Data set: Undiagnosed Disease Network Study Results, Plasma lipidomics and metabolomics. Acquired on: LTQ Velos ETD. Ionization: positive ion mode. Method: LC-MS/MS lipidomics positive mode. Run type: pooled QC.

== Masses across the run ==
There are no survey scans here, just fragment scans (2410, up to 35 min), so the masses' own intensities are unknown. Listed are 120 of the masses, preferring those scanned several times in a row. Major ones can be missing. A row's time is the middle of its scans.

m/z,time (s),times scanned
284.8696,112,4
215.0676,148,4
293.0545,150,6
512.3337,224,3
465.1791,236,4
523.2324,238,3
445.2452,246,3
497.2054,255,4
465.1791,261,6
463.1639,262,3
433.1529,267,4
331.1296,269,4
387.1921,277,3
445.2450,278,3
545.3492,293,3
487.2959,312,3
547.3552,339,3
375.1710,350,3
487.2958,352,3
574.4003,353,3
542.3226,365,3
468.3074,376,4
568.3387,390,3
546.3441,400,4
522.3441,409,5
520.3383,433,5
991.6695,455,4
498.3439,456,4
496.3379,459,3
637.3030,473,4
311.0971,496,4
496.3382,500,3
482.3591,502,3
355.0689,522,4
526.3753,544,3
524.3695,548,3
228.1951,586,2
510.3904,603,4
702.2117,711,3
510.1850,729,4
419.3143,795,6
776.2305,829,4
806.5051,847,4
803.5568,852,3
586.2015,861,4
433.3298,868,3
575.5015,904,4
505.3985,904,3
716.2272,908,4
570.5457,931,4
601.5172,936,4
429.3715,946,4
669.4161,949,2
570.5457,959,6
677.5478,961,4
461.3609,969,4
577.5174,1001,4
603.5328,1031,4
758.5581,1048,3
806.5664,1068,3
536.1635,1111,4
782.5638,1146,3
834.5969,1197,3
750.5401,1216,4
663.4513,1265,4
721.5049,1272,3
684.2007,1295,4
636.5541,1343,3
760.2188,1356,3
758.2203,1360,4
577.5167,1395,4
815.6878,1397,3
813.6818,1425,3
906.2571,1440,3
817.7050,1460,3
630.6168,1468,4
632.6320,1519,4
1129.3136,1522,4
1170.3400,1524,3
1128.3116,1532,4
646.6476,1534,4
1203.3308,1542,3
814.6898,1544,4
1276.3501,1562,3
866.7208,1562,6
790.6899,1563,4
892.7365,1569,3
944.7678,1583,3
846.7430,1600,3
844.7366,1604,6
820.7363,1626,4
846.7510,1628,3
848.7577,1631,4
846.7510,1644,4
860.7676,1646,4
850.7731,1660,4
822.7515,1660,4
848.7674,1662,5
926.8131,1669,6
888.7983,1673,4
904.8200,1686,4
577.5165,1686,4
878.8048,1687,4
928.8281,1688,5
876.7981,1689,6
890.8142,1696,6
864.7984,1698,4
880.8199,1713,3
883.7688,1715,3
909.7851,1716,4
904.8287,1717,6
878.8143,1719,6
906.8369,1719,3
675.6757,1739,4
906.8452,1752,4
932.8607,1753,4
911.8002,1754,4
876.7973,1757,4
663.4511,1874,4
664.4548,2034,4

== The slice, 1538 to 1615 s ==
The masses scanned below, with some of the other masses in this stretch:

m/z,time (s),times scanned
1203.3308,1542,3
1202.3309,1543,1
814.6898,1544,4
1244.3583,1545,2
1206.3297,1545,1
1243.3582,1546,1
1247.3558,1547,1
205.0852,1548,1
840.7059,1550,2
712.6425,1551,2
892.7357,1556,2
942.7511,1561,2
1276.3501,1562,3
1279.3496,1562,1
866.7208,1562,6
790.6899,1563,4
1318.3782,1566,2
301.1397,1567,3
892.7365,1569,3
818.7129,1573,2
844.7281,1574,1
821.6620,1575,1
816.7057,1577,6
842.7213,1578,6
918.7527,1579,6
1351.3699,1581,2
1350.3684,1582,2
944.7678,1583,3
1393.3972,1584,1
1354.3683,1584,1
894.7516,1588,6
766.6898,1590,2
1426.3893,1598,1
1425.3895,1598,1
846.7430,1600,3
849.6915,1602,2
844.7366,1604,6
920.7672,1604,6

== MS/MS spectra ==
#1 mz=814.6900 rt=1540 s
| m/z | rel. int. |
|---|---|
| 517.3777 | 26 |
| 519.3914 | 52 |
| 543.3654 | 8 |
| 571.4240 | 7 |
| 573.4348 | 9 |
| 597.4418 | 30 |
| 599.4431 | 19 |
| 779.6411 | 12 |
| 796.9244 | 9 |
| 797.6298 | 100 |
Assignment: Tentative composition C51H92NO6+. Some main peaks are unassigned, so the spectrum may be mixed.

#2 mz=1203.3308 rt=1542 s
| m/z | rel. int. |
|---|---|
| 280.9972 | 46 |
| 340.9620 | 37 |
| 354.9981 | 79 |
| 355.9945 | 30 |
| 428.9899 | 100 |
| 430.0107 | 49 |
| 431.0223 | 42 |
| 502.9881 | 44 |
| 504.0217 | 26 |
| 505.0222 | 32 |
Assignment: Reads as siloxane background ion. A better scan would help confirm this.

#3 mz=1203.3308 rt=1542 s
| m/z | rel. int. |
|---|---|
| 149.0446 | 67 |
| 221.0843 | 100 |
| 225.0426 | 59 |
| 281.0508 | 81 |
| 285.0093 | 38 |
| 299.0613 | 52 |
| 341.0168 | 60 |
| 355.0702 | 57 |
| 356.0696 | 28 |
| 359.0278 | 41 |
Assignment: Low-mass fragments fit 149.0446 C5H9O5+. Formula: undetermined. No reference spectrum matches.

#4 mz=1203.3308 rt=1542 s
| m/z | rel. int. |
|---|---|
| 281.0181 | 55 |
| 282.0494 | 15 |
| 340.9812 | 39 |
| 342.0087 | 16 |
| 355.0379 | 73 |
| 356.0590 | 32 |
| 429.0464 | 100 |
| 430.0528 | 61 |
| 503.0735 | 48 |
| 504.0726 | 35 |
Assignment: Reads as siloxane background ion. A better scan would help confirm this.

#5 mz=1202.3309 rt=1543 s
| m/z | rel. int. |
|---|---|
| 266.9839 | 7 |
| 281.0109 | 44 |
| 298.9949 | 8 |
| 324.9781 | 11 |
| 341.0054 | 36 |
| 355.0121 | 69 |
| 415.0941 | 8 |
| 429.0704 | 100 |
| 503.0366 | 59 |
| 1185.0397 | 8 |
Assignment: Reads as siloxane background ion. A better scan would help confirm this.

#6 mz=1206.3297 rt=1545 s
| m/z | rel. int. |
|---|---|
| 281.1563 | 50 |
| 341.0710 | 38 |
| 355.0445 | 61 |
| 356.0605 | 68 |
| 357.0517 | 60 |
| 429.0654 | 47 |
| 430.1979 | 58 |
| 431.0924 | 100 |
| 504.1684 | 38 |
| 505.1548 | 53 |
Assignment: Reads as siloxane background ion. A better scan would help confirm this.

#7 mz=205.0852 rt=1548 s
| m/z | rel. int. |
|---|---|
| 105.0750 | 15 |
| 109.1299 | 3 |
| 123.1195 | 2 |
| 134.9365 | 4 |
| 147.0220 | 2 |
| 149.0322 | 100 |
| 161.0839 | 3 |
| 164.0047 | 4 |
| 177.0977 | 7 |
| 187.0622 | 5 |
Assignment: Tentative composition C12H13O3+. A better scan would help confirm this. Some main peaks are unassigned, so the spectrum may be mixed.

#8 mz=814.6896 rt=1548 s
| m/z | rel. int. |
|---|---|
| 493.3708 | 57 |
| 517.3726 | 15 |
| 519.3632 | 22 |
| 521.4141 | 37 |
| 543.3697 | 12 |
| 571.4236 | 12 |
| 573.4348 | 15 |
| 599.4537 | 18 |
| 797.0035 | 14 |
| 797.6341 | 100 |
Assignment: Tentative composition C51H92NO6+. Some main peaks are unassigned, so the spectrum may be mixed.

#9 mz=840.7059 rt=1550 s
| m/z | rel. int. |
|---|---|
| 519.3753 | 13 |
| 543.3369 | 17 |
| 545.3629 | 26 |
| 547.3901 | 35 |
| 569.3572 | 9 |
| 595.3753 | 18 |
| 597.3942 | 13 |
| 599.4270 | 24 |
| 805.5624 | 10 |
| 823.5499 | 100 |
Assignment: Composition C53H94NO6+; not identified further. A better scan would help confirm this. Some main peaks are unassigned, so the spectrum may be mixed.

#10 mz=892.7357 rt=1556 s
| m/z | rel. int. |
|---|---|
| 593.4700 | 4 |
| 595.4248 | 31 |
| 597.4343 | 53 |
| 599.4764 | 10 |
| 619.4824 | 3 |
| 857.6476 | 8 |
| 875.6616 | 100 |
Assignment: Tentative composition C57H98NO6+. A better scan would help confirm this. Some main peaks are unassigned, so the spectrum may be mixed.

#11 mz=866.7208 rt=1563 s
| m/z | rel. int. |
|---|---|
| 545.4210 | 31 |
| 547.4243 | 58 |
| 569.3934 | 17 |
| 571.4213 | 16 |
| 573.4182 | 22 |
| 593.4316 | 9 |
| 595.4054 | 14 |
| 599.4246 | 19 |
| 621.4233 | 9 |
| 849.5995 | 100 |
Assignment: Tentative composition C55H96NO6+. Some main peaks are unassigned, so the spectrum may be mixed.

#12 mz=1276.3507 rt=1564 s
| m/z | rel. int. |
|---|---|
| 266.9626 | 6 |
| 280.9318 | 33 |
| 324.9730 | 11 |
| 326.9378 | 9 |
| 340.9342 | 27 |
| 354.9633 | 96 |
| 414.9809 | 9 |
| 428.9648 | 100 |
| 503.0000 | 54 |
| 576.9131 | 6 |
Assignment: Reads as siloxane background ion. A better scan would help confirm this.

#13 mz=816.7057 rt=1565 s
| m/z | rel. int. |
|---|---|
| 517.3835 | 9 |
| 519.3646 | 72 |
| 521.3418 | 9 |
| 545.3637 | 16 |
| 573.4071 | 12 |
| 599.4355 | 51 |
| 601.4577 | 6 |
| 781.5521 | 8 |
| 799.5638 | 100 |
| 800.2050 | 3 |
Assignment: Tentative composition C51H94NO6+. A better scan would help confirm this. Some main peaks are unassigned, so the spectrum may be mixed.

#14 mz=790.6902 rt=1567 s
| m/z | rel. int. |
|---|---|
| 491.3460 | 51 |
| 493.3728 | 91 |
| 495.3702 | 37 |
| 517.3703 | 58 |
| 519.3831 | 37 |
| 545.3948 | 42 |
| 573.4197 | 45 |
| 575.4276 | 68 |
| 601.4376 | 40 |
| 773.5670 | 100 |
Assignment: Composition C49H92NO6+; not identified further. A better scan would help confirm this. Some main peaks are unassigned, so the spectrum may be mixed.

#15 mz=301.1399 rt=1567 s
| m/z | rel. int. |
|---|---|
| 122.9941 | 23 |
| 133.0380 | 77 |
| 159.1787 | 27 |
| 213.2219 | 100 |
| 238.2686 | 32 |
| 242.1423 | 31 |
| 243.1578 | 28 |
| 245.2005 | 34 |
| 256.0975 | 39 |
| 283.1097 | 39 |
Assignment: Tentative composition C16H22NaO4+. A better scan would help confirm this.

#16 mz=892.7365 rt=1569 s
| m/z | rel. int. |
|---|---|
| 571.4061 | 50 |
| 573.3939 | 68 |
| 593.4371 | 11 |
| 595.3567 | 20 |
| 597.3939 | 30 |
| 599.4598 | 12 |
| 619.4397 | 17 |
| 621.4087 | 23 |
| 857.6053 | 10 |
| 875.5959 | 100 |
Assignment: Composition C57H98NO6+; not identified further. A better scan would help confirm this. Some main peaks are unassigned, so the spectrum may be mixed.

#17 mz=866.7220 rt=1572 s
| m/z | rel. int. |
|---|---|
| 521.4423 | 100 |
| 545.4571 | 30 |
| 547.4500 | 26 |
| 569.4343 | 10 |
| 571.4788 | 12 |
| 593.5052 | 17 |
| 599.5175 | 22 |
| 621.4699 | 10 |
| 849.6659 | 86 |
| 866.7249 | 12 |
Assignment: Tentative composition C55H96NO6+. Likely class: Glycerolipids.
Peak formulas, by exact mass:
  m/z 521.4423 C32H59NO4+•
  m/z 545.4571 C35H61O4+
  m/z 547.4500 C38H59O2+
  m/z 866.7249 C55H96NO6+ precursor

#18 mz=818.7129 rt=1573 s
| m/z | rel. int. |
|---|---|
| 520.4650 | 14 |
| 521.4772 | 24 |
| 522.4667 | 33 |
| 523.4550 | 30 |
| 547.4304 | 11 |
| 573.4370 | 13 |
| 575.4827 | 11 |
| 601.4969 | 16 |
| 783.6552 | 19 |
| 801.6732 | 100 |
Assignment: Tentative composition C51H94NO6+. The selected precursor is its M+2 isotope peak.

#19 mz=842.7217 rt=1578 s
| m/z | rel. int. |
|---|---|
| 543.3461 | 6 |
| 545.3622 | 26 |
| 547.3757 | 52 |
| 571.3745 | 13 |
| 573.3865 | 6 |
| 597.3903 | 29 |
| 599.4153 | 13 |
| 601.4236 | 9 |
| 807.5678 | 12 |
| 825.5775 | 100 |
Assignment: Composition C53H96NO6+; not identified further. A better scan would help confirm this. Some main peaks are unassigned, so the spectrum may be mixed.

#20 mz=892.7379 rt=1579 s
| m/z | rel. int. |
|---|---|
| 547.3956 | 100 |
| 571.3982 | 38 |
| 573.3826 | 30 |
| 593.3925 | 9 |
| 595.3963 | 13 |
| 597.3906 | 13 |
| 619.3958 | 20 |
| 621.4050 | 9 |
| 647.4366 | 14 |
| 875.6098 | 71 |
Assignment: Tentative composition C57H98NO6+. A better scan would help confirm this.

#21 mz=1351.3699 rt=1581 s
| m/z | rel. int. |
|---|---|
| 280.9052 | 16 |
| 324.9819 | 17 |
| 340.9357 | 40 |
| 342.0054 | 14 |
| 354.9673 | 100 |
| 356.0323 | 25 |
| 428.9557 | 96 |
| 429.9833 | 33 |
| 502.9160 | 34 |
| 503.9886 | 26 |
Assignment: Reads as siloxane background ion. A better scan would help confirm this.

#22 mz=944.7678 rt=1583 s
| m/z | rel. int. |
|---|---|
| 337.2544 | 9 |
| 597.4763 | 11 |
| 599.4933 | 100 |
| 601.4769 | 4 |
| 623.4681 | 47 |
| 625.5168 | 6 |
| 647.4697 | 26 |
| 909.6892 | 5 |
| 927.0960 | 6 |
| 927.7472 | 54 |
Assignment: Composition C61H102NO6+; not identified further.

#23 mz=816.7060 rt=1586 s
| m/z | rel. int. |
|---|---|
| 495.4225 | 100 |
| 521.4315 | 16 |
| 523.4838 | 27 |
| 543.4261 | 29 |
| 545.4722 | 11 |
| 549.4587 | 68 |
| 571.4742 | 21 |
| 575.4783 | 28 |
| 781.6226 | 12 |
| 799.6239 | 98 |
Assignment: Tentative composition C51H94NO6+. Some main peaks are unassigned, so the spectrum may be mixed.

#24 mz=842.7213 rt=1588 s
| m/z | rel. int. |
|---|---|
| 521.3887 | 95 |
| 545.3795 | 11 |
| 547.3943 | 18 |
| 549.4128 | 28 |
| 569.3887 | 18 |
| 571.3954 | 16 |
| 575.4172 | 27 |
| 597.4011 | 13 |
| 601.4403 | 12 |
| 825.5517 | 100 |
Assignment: Composition C53H96NO6+; not identified further. A better scan would help confirm this.

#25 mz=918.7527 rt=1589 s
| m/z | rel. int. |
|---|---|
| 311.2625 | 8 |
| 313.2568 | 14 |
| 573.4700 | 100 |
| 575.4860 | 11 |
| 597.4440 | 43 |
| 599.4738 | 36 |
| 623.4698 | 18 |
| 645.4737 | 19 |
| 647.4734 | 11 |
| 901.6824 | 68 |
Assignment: Composition C59H100NO6+; not identified further. A better scan would help confirm this.

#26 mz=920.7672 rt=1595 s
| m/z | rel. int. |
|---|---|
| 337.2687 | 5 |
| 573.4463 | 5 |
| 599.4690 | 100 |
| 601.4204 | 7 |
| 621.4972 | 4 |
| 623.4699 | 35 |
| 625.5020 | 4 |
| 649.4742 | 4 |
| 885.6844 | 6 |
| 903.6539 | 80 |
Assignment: Tentative composition C59H102NO6+.

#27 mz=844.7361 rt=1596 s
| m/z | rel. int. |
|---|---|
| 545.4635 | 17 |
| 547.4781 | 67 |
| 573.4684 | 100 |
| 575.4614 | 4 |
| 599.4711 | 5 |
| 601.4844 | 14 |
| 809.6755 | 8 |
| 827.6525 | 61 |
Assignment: Composition C53H98NO6+; not identified further. Some main peaks are unassigned, so the spectrum may be mixed.

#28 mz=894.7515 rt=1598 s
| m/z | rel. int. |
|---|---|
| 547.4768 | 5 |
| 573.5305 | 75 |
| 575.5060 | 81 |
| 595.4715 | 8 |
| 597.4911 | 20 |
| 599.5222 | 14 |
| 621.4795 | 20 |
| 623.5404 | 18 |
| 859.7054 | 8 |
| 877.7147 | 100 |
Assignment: Composition C57H100NO6+; not identified further. Likely class: Glycerolipids.
Peak formulas, by exact mass:
  m/z 575.5060 C40H65NO+•
  m/z 595.4715 C39H63O4+
  m/z 599.5222 C36H71O6+
  m/z 623.5404 C42H71O3+

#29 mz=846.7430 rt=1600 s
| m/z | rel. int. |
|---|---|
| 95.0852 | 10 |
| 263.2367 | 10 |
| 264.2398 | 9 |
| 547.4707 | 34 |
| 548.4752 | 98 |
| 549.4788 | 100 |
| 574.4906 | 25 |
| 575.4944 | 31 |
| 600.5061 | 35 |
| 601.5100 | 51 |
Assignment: Composition C53H98NO6+; not identified further. The selected precursor is its M+2 isotope peak.

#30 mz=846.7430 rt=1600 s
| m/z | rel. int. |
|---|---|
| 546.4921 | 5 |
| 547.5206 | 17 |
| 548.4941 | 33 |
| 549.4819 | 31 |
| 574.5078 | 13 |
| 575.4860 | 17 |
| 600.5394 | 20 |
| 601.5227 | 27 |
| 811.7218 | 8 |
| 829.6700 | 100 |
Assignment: Composition C53H98NO6+; not identified further. The selected precursor is its M+2 isotope peak.

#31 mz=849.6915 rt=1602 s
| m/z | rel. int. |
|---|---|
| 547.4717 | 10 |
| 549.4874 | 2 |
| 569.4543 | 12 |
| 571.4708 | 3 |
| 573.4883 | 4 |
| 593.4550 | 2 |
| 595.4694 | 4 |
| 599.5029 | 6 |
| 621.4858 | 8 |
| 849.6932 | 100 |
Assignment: Tentative composition C53H94NaO6+.
Peak formulas, by exact mass:
  m/z 547.4717 C35H63O4+
  m/z 549.4874 C35H65O4+
  m/z 573.4883 C37H65O4+
  m/z 593.4550 C37H62NaO4+
  m/z 599.5029 C39H67O4+
  m/z 621.4858 C39H66NaO4+
  m/z 849.6932 C53H94NaO6+ precursor

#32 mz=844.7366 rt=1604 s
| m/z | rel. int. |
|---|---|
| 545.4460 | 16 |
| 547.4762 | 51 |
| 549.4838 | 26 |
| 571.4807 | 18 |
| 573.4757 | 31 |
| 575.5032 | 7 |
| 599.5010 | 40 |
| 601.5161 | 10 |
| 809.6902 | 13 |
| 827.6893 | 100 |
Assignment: Composition C53H98NO6+; not identified further.

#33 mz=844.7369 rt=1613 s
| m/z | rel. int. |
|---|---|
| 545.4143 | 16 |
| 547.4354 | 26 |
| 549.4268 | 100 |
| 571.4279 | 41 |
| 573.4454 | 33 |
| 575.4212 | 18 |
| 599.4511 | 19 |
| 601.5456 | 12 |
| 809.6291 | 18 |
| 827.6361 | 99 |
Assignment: Tentative composition C53H98NO6+. Some main peaks are unassigned, so the spectrum may be mixed.

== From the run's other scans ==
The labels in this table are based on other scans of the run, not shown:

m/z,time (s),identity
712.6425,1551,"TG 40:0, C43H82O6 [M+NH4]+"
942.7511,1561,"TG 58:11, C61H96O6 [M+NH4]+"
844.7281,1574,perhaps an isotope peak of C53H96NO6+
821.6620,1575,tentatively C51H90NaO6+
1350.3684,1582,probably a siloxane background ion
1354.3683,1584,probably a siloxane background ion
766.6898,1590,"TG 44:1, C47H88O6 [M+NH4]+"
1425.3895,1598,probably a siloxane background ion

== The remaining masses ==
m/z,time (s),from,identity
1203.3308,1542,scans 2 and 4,probably a siloxane background ion
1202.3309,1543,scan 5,probably a siloxane background ion
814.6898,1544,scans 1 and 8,tentatively C51H92NO6+ (the spectrum may be mixed)
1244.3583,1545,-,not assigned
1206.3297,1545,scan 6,probably a siloxane background ion
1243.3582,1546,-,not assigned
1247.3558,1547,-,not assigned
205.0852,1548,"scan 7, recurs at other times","tentatively C12H13O3+ (the spectrum may be mixed) (perhaps background, or a peak's tail)"
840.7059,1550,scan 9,probably C53H94NO6+ (the spectrum may be mixed)
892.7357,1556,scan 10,tentatively C57H98NO6+ (the spectrum may be mixed)
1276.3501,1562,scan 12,probably a siloxane background ion
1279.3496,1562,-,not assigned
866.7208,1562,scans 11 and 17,tentatively C55H96NO6+ (the spectrum may be mixed)
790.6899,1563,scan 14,probably C49H92NO6+ (the spectrum may be mixed)
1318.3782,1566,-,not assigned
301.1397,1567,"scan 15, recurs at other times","tentatively C16H22NaO4+ (perhaps background, or a peak's tail)"
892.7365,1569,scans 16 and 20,probably C57H98NO6+ (the spectrum may be mixed)
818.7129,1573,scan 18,perhaps an isotope peak of C51H94NO6+
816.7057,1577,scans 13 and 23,tentatively C51H94NO6+ (the spectrum may be mixed)
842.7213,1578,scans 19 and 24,probably C53H96NO6+ (the spectrum may be mixed)
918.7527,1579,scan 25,probably C59H100NO6+
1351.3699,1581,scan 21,probably a siloxane background ion
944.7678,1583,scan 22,probably C61H102NO6+
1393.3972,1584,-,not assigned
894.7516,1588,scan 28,C57H100NO6+
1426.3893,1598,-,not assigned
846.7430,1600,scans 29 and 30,perhaps an isotope peak of C53H98NO6+
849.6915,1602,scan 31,tentatively C53H94NaO6+
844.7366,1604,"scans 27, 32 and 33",probably C53H98NO6+ (the spectrum may be mixed)
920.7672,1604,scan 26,tentatively C59H102NO6+